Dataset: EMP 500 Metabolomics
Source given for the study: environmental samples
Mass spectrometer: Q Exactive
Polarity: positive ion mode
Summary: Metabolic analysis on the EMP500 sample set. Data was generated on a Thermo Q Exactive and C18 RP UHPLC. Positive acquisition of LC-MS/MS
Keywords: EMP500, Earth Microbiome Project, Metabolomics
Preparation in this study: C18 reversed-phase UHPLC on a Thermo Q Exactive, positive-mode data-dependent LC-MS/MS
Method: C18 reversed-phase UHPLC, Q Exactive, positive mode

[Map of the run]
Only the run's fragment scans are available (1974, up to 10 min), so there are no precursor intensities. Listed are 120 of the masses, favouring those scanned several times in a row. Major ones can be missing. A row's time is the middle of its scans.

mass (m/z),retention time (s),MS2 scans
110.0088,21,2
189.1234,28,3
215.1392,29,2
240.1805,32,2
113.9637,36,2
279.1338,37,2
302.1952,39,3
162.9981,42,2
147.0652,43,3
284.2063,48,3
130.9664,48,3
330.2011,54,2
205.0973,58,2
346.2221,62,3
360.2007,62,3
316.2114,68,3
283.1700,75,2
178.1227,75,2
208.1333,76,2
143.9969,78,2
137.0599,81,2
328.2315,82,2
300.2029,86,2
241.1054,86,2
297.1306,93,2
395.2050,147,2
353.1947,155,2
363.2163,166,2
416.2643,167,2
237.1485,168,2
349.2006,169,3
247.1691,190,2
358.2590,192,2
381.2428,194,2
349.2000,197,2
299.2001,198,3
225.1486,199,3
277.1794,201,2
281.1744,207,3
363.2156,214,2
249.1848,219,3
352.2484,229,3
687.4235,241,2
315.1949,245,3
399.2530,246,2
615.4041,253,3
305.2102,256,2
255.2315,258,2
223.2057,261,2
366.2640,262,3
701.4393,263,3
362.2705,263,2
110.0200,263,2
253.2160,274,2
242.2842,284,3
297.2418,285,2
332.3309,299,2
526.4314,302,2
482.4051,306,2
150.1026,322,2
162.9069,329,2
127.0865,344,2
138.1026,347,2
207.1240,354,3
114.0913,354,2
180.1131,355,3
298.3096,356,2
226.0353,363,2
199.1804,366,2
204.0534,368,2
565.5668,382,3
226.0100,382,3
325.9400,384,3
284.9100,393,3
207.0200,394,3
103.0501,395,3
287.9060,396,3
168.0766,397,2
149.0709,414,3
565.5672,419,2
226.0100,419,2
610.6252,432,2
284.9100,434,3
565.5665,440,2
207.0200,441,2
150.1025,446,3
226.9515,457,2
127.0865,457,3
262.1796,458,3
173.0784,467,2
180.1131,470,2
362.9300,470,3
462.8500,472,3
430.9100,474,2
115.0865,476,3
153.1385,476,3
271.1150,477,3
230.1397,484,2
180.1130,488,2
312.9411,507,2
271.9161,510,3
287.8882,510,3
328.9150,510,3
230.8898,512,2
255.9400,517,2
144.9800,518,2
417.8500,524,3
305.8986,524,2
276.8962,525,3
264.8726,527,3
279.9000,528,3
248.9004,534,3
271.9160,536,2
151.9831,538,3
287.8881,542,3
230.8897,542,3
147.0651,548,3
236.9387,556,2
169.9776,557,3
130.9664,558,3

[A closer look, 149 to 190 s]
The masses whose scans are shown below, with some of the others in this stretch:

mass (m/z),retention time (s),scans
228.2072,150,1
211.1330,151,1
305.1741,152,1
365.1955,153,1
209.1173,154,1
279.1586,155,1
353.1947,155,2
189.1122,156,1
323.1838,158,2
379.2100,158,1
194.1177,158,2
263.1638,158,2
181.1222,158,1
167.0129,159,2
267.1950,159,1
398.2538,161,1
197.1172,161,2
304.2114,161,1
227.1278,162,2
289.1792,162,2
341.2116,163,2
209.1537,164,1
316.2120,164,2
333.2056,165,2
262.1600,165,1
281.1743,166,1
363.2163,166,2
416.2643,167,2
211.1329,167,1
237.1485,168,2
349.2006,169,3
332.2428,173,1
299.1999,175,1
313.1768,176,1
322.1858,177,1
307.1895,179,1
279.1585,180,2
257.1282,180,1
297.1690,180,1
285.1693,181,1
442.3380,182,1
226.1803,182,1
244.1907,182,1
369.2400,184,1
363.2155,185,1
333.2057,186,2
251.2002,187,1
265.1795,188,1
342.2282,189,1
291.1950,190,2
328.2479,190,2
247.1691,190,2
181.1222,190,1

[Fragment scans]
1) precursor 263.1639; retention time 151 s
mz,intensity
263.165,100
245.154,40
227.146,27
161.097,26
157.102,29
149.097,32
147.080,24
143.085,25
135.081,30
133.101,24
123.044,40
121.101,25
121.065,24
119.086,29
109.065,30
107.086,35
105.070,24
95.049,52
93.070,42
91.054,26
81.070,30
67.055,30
Ion formula C16H23O3+; adduct and structure open. (p = 1.00).
Peak assignments:
  m/z 67.055 C5H7+
  m/z 81.070 C6H9+
  m/z 91.054 C7H7+
  m/z 93.070 C7H9+
  m/z 95.049 C6H7O+
  m/z 105.070 C8H9+
  m/z 107.086 C8H11+
  m/z 109.065 C7H9O+
  m/z 119.086 C9H11+
  m/z 121.065 C8H9O+
  m/z 121.101 C9H13+
  m/z 123.044 C7H7O2+
  m/z 133.101 C10H13+
  m/z 135.081 C9H11O+
  m/z 143.085 C11H11+
  m/z 147.080 C10H11O+
  m/z 149.097 C10H13O+
  m/z 157.102 C12H13+
  m/z 161.097 C11H13O+
  m/z 245.154 C16H21O2+ (loss of H2O)
  m/z 263.165 C16H23O3+ precursor

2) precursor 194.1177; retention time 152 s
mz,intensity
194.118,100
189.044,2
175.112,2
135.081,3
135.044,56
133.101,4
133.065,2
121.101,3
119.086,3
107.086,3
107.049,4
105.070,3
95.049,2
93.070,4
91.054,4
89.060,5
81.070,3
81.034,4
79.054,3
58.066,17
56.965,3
Ion formula C11H16NO2+; adduct and structure open. (p = 1.00).
Peak assignments:
  m/z 58.066 C3H8N+
  m/z 79.054 C6H7+
  m/z 81.034 C5H5O+
  m/z 81.070 C6H9+
  m/z 91.054 C7H7+
  m/z 93.070 C7H9+
  m/z 95.049 C6H7O+ (loss of C5H9NO)
  m/z 105.070 C8H9+ (loss of C3H7NO2)
  m/z 107.049 C7H7O+ (loss of C4H9NO)
  m/z 107.086 C8H11+ (loss of C3H5NO2)
  m/z 119.086 C9H11+ (loss of C2H5NO2)
  m/z 121.101 C9H13+ (loss of C2H3NO2)
  m/z 133.065 C9H9O+ (loss of C2H7NO)
  m/z 133.101 C10H13+ (loss of CH3NO2)
  m/z 135.044 C8H7O2+ (loss of C3H9N)
  m/z 135.081 C9H11O+ (loss of C2H5NO)
  m/z 194.118 C11H16NO2+ precursor

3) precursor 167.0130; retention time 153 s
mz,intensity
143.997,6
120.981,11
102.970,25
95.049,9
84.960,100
Reads as inorganic or metal-containing ion. (p = 0.80)

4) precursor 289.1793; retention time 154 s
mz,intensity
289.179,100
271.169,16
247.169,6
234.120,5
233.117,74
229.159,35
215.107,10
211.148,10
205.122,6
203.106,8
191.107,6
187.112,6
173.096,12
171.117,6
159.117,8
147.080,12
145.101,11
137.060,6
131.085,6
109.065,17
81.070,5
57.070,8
Ion formula C18H25O3+; adduct and structure open. (p = 0.99).
Peak assignments:
  m/z 57.070 C4H9+
  m/z 81.070 C6H9+
  m/z 109.065 C7H9O+
  m/z 131.085 C10H11+
  m/z 137.060 C8H9O2+
  m/z 145.101 C11H13+
  m/z 147.080 C10H11O+
  m/z 159.117 C12H15+
  m/z 171.117 C13H15+
  m/z 173.096 C12H13O+
  m/z 187.112 C13H15O+
  m/z 191.107 C12H15O2+ (loss of C6H10O)
  m/z 203.106 C13H15O2+ (loss of C5H10O)
  m/z 205.122 C13H17O2+ (loss of C5H8O)
  m/z 211.148 C16H19+ (loss of C2H6O3)
  m/z 215.107 C14H15O2+ (loss of C4H10O)
  m/z 229.159 C16H21O+ (loss of C2H4O2)
  m/z 233.117 C14H17O3+ (loss of C4H8)
  m/z 247.169 C16H23O2+ (loss of C2H2O)
  m/z 271.169 C18H23O2+ (loss of H2O)
  m/z 289.179 C18H25O3+ precursor

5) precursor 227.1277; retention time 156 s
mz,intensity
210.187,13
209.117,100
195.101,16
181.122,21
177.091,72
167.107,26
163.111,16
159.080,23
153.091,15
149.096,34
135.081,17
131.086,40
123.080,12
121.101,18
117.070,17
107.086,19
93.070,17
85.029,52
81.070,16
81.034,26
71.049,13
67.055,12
C12H19O4+; most likely C12H18O4 as [M+H]+. No structure assigned. (p = 0.84).
Peak assignments:
  m/z 67.055 C5H7+
  m/z 71.049 C4H7O+
  m/z 81.034 C5H5O+
  m/z 81.070 C6H9+
  m/z 85.029 C4H5O2+
  m/z 93.070 C7H9+
  m/z 107.086 C8H11+
  m/z 117.070 C9H9+
  m/z 121.101 C9H13+
  m/z 123.080 C8H11O+
  m/z 131.086 C10H11+
  m/z 135.081 C9H11O+ (loss of C3H8O3)
  m/z 149.096 C10H13O+ (loss of C2H6O3)
  m/z 153.091 C9H13O2+ (loss of C3H6O2)
  m/z 159.080 C11H11O+
  m/z 163.111 C11H15O+ (loss of CH2O2 + H2O)
  m/z 167.107 C10H15O2+ (loss of C2H4O2)
  m/z 177.091 C11H13O2+
  m/z 181.122 C11H17O2+ (loss of CH2O2)
  m/z 195.101 C11H15O3+ (loss of CH4O)
  m/z 209.117 C12H17O3+ (loss of H2O)

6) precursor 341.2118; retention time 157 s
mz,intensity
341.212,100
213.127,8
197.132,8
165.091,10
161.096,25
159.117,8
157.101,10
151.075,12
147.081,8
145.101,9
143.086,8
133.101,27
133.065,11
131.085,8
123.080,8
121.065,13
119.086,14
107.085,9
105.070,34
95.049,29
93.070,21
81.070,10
Ion formula C22H29O3+; adduct and structure open. (p = 1.00).
Peak assignments:
  m/z 81.070 C6H9+
  m/z 93.070 C7H9+
  m/z 95.049 C6H7O+
  m/z 105.070 C8H9+
  m/z 107.085 C8H11+
  m/z 119.086 C9H11+
  m/z 121.065 C8H9O+
  m/z 123.080 C8H11O+
  m/z 131.085 C10H11+
  m/z 133.065 C9H9O+
  m/z 133.101 C10H13+
  m/z 143.086 C11H11+
  m/z 145.101 C11H13+
  m/z 147.081 C10H11O+
  m/z 151.075 C9H11O2+
  m/z 157.101 C12H13+
  m/z 159.117 C12H15+
  m/z 161.096 C11H13O+
  m/z 165.091 C10H13O2+
  m/z 197.132 C15H17+
  m/z 213.127 C15H17O+
  m/z 341.212 C22H29O3+ precursor

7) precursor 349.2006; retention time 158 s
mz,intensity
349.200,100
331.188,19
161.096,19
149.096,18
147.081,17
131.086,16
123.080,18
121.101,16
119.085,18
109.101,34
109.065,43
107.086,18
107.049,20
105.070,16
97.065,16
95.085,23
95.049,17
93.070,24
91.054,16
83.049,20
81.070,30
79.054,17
Ion formula C20H29O5+; adduct and structure open. (p = 0.99).
Peak assignments:
  m/z 79.054 C6H7+
  m/z 81.070 C6H9+
  m/z 83.049 C5H7O+
  m/z 91.054 C7H7+
  m/z 93.070 C7H9+
  m/z 95.049 C6H7O+
  m/z 95.085 C7H11+
  m/z 97.065 C6H9O+
  m/z 105.070 C8H9+
  m/z 107.049 C7H7O+
  m/z 107.086 C8H11+
  m/z 109.065 C7H9O+
  m/z 109.101 C8H13+
  m/z 119.085 C9H11+
  m/z 121.101 C9H13+
  m/z 123.080 C8H11O+
  m/z 131.086 C10H11+
  m/z 147.081 C10H11O+
  m/z 149.096 C10H13O+
  m/z 161.096 C11H13O+
  m/z 349.200 C20H29O5+ precursor

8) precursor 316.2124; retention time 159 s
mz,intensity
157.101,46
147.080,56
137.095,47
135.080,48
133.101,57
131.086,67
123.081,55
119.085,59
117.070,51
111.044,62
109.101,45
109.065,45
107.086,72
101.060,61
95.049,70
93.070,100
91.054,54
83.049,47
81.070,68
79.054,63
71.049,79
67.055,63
Ion formula probably C16H30NO5+. (p = 0.68).
Peak assignments:
  m/z 67.055 C5H7+
  m/z 71.049 C4H7O+
  m/z 79.054 C6H7+
  m/z 81.070 C6H9+
  m/z 83.049 C5H7O+
  m/z 91.054 C7H7+
  m/z 93.070 C7H9+
  m/z 95.049 C6H7O+
  m/z 101.060 C5H9O2+
  m/z 107.086 C8H11+
  m/z 109.065 C7H9O+
  m/z 109.101 C8H13+
  m/z 111.044 C6H7O2+
  m/z 117.070 C9H9+
  m/z 119.085 C9H11+
  m/z 123.081 C8H11O+
  m/z 131.086 C10H11+
  m/z 133.101 C10H13+
  m/z 135.080 C9H11O+
  m/z 137.095 C9H13O+
  m/z 147.080 C10H11O+
  m/z 157.101 C12H13+

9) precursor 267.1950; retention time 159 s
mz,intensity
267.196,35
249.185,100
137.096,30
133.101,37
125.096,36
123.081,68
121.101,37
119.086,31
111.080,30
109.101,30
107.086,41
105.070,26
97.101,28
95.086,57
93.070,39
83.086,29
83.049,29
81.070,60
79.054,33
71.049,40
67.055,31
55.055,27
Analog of FA 18:3;O; mass difference -28.0313, -C2H4. Likely C16H26O3, observed as [M+H]+. Reads as C2H4 fewer (chain two carbons shorter). The scaffold is a hypothesis.
Peak assignments:
  m/z 55.055 C4H7+
  m/z 67.055 C5H7+
  m/z 71.049 C4H7O+
  m/z 79.054 C6H7+
  m/z 81.070 C6H9+
  m/z 83.049 C5H7O+
  m/z 83.086 C6H11+
  m/z 93.070 C7H9+
  m/z 95.086 C7H11+
  m/z 97.101 C7H13+
  m/z 105.070 C8H9+
  m/z 107.086 C8H11+
  m/z 109.101 C8H13+
  m/z 111.080 C7H11O+
  m/z 119.086 C9H11+
  m/z 121.101 C9H13+
  m/z 123.081 C8H11O+
  m/z 125.096 C8H13O+
  m/z 133.101 C10H13+
  m/z 137.096 C9H13O+
  m/z 249.185 C16H25O2+ (loss of H2O)
  m/z 267.196 C16H27O3+ precursor

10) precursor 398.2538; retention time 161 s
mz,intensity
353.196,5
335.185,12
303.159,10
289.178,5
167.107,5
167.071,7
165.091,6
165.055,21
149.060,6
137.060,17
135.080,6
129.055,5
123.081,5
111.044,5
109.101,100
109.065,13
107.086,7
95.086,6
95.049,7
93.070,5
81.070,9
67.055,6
Ion formula probably C21H36NO6+. (p = 0.59).
Peak assignments:
  m/z 67.055 C5H7+
  m/z 81.070 C6H9+
  m/z 93.070 C7H9+
  m/z 95.049 C6H7O+
  m/z 95.086 C7H11+
  m/z 107.086 C8H11+
  m/z 109.065 C7H9O+
  m/z 109.101 C8H13+
  m/z 111.044 C6H7O2+
  m/z 123.081 C8H11O+
  m/z 129.055 C6H9O3+
  m/z 135.080 C9H11O+
  m/z 137.060 C8H9O2+
  m/z 149.060 C9H9O2+
  m/z 165.055 C9H9O3+
  m/z 165.091 C10H13O2+
  m/z 167.071 C9H11O3+
  m/z 167.107 C10H15O2+
  m/z 303.159 C18H23O4+
  m/z 335.185 C19H27O5+
  m/z 353.196 C19H29O6+ (loss of C2H7N)

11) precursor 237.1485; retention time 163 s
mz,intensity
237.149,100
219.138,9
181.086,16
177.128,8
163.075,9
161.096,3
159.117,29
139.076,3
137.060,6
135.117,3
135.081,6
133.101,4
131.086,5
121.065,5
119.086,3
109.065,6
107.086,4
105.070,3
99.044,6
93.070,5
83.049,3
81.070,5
C14H21O3+; most likely C14H20O3 as [M+H]+. No structure assigned. (p = 0.90).
Peak assignments:
  m/z 81.070 C6H9+
  m/z 83.049 C5H7O+
  m/z 93.070 C7H9+
  m/z 99.044 C5H7O2+
  m/z 105.070 C8H9+
  m/z 107.086 C8H11+
  m/z 109.065 C7H9O+
  m/z 119.086 C9H11+
  m/z 121.065 C8H9O+
  m/z 131.086 C10H11+
  m/z 133.101 C10H13+
  m/z 135.081 C9H11O+
  m/z 135.117 C10H15+
  m/z 137.060 C8H9O2+
  m/z 139.076 C8H11O2+ (loss of C6H10O)
  m/z 159.117 C12H15+ (loss of C2H6O3)
  m/z 161.096 C11H13O+ (loss of C3H8O2)
  m/z 163.075 C10H11O2+ (loss of C4H10O)
  m/z 177.128 C12H17O+ (loss of C2H4O2)
  m/z 181.086 C10H13O3+ (loss of C4H8)
  m/z 219.138 C14H19O2+ (loss of H2O)
  m/z 237.149 C14H21O3+ precursor

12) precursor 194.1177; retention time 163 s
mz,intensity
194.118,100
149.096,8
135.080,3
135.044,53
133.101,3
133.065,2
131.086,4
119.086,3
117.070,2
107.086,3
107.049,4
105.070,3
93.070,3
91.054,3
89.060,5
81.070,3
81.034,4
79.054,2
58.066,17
Ion formula C11H16NO2+; adduct and structure open. (p = 0.99).
Peak assignments:
  m/z 58.066 C3H8N+
  m/z 79.054 C6H7+
  m/z 81.034 C5H5O+
  m/z 81.070 C6H9+
  m/z 91.054 C7H7+
  m/z 93.070 C7H9+
  m/z 105.070 C8H9+ (loss of C3H7NO2)
  m/z 107.049 C7H7O+ (loss of C4H9NO)
  m/z 107.086 C8H11+ (loss of C3H5NO2)
  m/z 117.070 C9H9+ (loss of C2H7NO2)
  m/z 119.086 C9H11+ (loss of C2H5NO2)
  m/z 131.086 C10H11+ (loss of CH5NO2)
  m/z 133.065 C9H9O+ (loss of C2H7NO)
  m/z 133.101 C10H13+ (loss of CH3NO2)
  m/z 135.044 C8H7O2+ (loss of C3H9N)
  m/z 135.080 C9H11O+ (loss of C2H5NO)
  m/z 149.096 C10H13O+ (loss of CH3NO)
  m/z 194.118 C11H16NO2+ precursor

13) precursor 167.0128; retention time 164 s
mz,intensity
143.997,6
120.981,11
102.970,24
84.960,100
Reads as inorganic or metal-containing ion. (p = 0.80)

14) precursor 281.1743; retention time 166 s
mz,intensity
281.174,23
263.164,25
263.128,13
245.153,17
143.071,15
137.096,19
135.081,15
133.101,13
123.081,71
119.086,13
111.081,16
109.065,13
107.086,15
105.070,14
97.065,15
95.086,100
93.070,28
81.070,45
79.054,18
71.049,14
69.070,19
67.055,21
Ion formula C16H25O4+; adduct and structure open. (p = 1.00).
Peak assignments:
  m/z 67.055 C5H7+
  m/z 69.070 C5H9+
  m/z 71.049 C4H7O+
  m/z 79.054 C6H7+
  m/z 81.070 C6H9+
  m/z 93.070 C7H9+
  m/z 95.086 C7H11+
  m/z 97.065 C6H9O+
  m/z 105.070 C8H9+
  m/z 107.086 C8H11+
  m/z 109.065 C7H9O+
  m/z 111.081 C7H11O+
  m/z 119.086 C9H11+
  m/z 123.081 C8H11O+
  m/z 133.101 C10H13+
  m/z 135.081 C9H11O+
  m/z 137.096 C9H13O+
  m/z 143.071 C7H11O3+
  m/z 245.153 C16H21O2+ (loss of 2 H2O)
  m/z 263.164 C16H23O3+ (loss of H2O)
  m/z 281.174 C16H25O4+ precursor

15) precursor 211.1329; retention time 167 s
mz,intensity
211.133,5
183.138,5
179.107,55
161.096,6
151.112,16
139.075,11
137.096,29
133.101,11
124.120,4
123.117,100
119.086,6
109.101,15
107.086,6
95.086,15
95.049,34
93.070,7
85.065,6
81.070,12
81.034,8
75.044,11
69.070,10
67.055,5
Level 3: related to the [M+H]+ ion of Methyl jasmonate, CCC=CCC1C(=O)CCC1CC(=O)OC, with -CH2 (-14.0157 Da). Likely C12H18O3, observed as [M+H]+. The link is tentative.
Peak assignments:
  m/z 67.055 C5H7+
  m/z 69.070 C5H9+
  m/z 81.034 C5H5O+
  m/z 81.070 C6H9+
  m/z 85.065 C5H9O+
  m/z 93.070 C7H9+
  m/z 95.049 C6H7O+
  m/z 95.086 C7H11+
  m/z 107.086 C8H11+
  m/z 109.101 C8H13+
  m/z 119.086 C9H11+ (loss of C3H8O3)
  m/z 123.117 C9H15+ (loss of C3H4O3)
  m/z 133.101 C10H13+ (loss of C2H6O3)
  m/z 137.096 C9H13O+ (loss of C3H6O2)
  m/z 151.112 C10H15O+ (loss of C2H4O2)
  m/z 161.096 C11H13O+
  m/z 179.107 C11H15O2+ (loss of CH4O)
  m/z 211.133 C12H19O3+ precursor

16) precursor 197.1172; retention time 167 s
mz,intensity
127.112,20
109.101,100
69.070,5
Ion formula C11H17O3+; adduct and structure open. (p = 0.98).
Peak assignments:
  m/z 69.070 C5H9+
  m/z 109.101 C8H13+ (loss of C3H4O3)
  m/z 127.112 C8H15O+ (loss of C3H2O2)

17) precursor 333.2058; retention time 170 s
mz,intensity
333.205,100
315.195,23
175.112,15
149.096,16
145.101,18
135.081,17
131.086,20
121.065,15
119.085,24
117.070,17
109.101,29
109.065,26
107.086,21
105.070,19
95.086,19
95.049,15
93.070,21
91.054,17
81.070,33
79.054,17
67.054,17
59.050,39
Ion formula C20H29O4+; adduct and structure open. (p = 1.00).
Peak assignments:
  m/z 59.050 C3H7O+
  m/z 67.054 C5H7+
  m/z 79.054 C6H7+
  m/z 81.070 C6H9+
  m/z 91.054 C7H7+
  m/z 93.070 C7H9+
  m/z 95.049 C6H7O+
  m/z 95.086 C7H11+
  m/z 105.070 C8H9+
  m/z 107.086 C8H11+
  m/z 109.065 C7H9O+
  m/z 109.101 C8H13+
  m/z 117.070 C9H9+
  m/z 119.085 C9H11+
  m/z 121.065 C8H9O+
  m/z 131.086 C10H11+
  m/z 135.081 C9H11O+
  m/z 145.101 C11H13+
  m/z 149.096 C10H13O+
  m/z 175.112 C12H15O+
  m/z 315.195 C20H27O3+ (loss of H2O)
  m/z 333.205 C20H29O4+ precursor

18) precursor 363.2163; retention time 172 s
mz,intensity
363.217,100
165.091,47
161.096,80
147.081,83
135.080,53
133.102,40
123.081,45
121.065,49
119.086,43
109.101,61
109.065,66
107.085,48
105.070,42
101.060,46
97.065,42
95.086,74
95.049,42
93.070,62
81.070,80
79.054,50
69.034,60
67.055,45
C21H31O5+; most likely C21H30O5 as [M+H]+. No structure assigned. (p = 0.84).
Peak assignments:
  m/z 67.055 C5H7+
  m/z 69.034 C4H5O+
  m/z 79.054 C6H7+
  m/z 81.070 C6H9+
  m/z 93.070 C7H9+
  m/z 95.049 C6H7O+
  m/z 95.086 C7H11+
  m/z 97.065 C6H9O+
  m/z 101.060 C5H9O2+
  m/z 105.070 C8H9+
  m/z 107.085 C8H11+
  m/z 109.065 C7H9O+
  m/z 109.101 C8H13+
  m/z 119.086 C9H11+
  m/z 121.065 C8H9O+
  m/z 123.081 C8H11O+
  m/z 133.102 C10H13+
  m/z 135.080 C9H11O+
  m/z 147.081 C10H11O+
  m/z 161.096 C11H13O+
  m/z 165.091 C10H13O2+
  m/z 363.217 C21H31O5+ precursor

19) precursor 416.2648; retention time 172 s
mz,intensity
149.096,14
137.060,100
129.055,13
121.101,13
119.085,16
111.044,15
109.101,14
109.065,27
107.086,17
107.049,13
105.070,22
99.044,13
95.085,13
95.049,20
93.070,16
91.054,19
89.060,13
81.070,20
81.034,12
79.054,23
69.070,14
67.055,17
C21H38NO7+; most likely C21H34O7 as [M+NH4]+. No structure assigned. (p = 0.77).
Peak assignments:
  m/z 67.055 C5H7+
  m/z 69.070 C5H9+
  m/z 79.054 C6H7+
  m/z 81.034 C5H5O+
  m/z 81.070 C6H9+
  m/z 89.060 C4H9O2+
  m/z 91.054 C7H7+
  m/z 93.070 C7H9+
  m/z 95.049 C6H7O+
  m/z 95.085 C7H11+
  m/z 99.044 C5H7O2+
  m/z 105.070 C8H9+
  m/z 107.049 C7H7O+
  m/z 107.086 C8H11+
  m/z 109.065 C7H9O+
  m/z 109.101 C8H13+
  m/z 111.044 C6H7O2+
  m/z 119.085 C9H11+
  m/z 121.101 C9H13+
  m/z 129.055 C6H9O3+
  m/z 137.060 C8H9O2+
  m/z 149.096 C10H13O+

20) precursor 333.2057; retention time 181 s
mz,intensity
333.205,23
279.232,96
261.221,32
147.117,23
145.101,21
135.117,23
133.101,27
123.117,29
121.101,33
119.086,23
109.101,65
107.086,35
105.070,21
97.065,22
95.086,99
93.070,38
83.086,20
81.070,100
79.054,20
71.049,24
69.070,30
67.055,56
Ion formula probably C18H30NaO4+. (p = 0.56).
Peak assignments:
  m/z 67.055 C5H7+
  m/z 69.070 C5H9+
  m/z 71.049 C4H7O+
  m/z 79.054 C6H7+
  m/z 81.070 C6H9+
  m/z 83.086 C6H11+
  m/z 93.070 C7H9+
  m/z 95.086 C7H11+
  m/z 97.065 C6H9O+
  m/z 105.070 C8H9+
  m/z 107.086 C8H11+
  m/z 109.101 C8H13+
  m/z 119.086 C9H11+
  m/z 121.101 C9H13+
  m/z 123.117 C9H15+
  m/z 133.101 C10H13+
  m/z 135.117 C10H15+
  m/z 145.101 C11H13+
  m/z 147.117 C11H15+
  m/z 333.205 C18H30NaO4+ precursor

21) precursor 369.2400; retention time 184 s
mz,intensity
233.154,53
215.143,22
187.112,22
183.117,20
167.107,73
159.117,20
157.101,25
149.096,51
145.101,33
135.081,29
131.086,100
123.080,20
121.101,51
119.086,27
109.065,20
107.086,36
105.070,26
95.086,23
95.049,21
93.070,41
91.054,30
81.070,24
Ion formula C24H33O3+; adduct and structure open. (p = 0.93).
Peak assignments:
  m/z 81.070 C6H9+
  m/z 91.054 C7H7+
  m/z 93.070 C7H9+
  m/z 95.049 C6H7O+
  m/z 95.086 C7H11+
  m/z 105.070 C8H9+
  m/z 107.086 C8H11+
  m/z 109.065 C7H9O+
  m/z 119.086 C9H11+
  m/z 121.101 C9H13+
  m/z 123.080 C8H11O+
  m/z 131.086 C10H11+
  m/z 135.081 C9H11O+
  m/z 145.101 C11H13+
  m/z 149.096 C10H13O+
  m/z 157.101 C12H13+
  m/z 159.117 C12H15+
  m/z 167.107 C10H15O2+
  m/z 183.117 C14H15+
  m/z 187.112 C13H15O+
  m/z 215.143 C15H19O+
  m/z 233.154 C15H21O2+

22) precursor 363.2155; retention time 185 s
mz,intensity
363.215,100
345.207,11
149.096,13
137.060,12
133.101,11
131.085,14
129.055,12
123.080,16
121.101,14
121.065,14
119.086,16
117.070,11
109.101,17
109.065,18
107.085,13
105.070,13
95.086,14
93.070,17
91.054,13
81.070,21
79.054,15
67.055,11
C19H32NaO5+; most likely C19H32O5 as [M+Na]+. No structure assigned. Another ion of the same compound would help confirm this. (p = 0.91).
Peak assignments:
  m/z 67.055 C5H7+
  m/z 79.054 C6H7+
  m/z 81.070 C6H9+
  m/z 91.054 C7H7+
  m/z 93.070 C7H9+
  m/z 95.086 C7H11+
  m/z 105.070 C8H9+
  m/z 107.085 C8H11+
  m/z 109.065 C7H9O+
  m/z 109.101 C8H13+
  m/z 117.070 C9H9+
  m/z 119.086 C9H11+
  m/z 121.065 C8H9O+
  m/z 121.101 C9H13+
  m/z 123.080 C8H11O+
  m/z 129.055 C6H9O3+
  m/z 131.085 C10H11+
  m/z 133.101 C10H13+
  m/z 137.060 C8H9O2+
  m/z 149.096 C10H13O+
  m/z 363.215 C19H32NaO5+ precursor

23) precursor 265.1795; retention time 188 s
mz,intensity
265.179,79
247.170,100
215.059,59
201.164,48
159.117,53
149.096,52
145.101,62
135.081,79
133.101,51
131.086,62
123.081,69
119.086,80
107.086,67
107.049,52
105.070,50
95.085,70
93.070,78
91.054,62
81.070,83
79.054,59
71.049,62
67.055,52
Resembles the [M+H-H2O]+ spectrum of FA 18:3;O2 (m/z 293.2111); the precursor differs by -C2H4. That gives C16H25O3+. The scaffold is a hypothesis.
Peak assignments:
  m/z 67.055 C5H7+
  m/z 71.049 C4H7O+
  m/z 79.054 C6H7+
  m/z 81.070 C6H9+
  m/z 91.054 C7H7+
  m/z 93.070 C7H9+
  m/z 95.085 C7H11+
  m/z 105.070 C8H9+
  m/z 107.049 C7H7O+
  m/z 107.086 C8H11+
  m/z 119.086 C9H11+
  m/z 123.081 C8H11O+
  m/z 131.086 C10H11+
  m/z 133.101 C10H13+
  m/z 135.081 C9H11O+
  m/z 145.101 C11H13+
  m/z 149.096 C10H13O+
  m/z 159.117 C12H15+
  m/z 247.170 C16H23O2+ (loss of H2O)
  m/z 265.179 C16H25O3+ precursor

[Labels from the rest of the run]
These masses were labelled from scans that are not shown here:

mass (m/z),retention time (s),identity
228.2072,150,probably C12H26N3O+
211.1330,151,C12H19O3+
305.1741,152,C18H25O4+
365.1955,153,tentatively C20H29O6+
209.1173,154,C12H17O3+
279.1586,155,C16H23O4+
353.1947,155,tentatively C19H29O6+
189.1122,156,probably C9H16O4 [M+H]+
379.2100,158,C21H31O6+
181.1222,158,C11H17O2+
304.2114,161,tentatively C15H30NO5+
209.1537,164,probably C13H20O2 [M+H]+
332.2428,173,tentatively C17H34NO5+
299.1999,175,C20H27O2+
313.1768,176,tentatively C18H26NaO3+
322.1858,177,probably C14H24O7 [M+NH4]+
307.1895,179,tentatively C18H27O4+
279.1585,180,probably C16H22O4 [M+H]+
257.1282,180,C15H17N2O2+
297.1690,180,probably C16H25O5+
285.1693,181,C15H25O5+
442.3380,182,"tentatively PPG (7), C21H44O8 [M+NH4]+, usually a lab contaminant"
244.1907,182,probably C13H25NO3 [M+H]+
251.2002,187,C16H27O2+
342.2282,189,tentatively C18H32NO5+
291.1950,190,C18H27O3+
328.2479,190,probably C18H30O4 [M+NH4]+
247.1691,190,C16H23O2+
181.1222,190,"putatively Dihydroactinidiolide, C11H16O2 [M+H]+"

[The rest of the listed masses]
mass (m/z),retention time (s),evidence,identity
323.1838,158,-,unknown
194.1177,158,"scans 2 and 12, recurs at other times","C11H16NO2+ (perhaps background, or a peak's tail)"
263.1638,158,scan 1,C16H23O3+
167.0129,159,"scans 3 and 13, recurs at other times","probably an inorganic or metal-containing ion (perhaps background, or a peak's tail)"
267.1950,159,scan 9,probably C16H26O3 [M+H]+
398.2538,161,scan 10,tentatively C21H36NO6+
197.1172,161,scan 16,C11H17O3+
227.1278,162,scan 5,probably C12H18O4 [M+H]+
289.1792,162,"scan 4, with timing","C18H25O3+, though it may just be [M+Na]+ of the molecule that gives 267.1950 (C16H26O3)"
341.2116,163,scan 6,C22H29O3+
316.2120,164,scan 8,tentatively C16H30NO5+
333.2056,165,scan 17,C20H29O4+
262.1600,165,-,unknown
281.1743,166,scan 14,C16H25O4+
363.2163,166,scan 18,probably C21H30O5 [M+H]+
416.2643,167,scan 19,probably C21H34O7 [M+NH4]+
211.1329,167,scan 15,probably C12H18O3 [M+H]+
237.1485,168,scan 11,probably C14H20O3 [M+H]+
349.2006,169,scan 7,C20H29O5+
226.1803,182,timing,probably [M+H-H2O]+ of the molecule that gives 244.1907 (C13H25NO3)
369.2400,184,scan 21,C24H33O3+
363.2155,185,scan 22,probably C19H32O5 [M+Na]+
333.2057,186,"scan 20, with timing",probably [M+Na]+ of the molecule that gives 328.2479 (C18H30O4)
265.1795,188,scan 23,C16H25O3+

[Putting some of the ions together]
- At 182 s, 2 masses probably come from one molecule, C13H25NO3: 244.1907 [M+H]+ and 226.1803 [M+H-H2O]+.
- At 190 s, 2 masses probably come from one molecule, C18H30O4: 328.2479 [M+NH4]+ and 333.2057 [M+Na]+.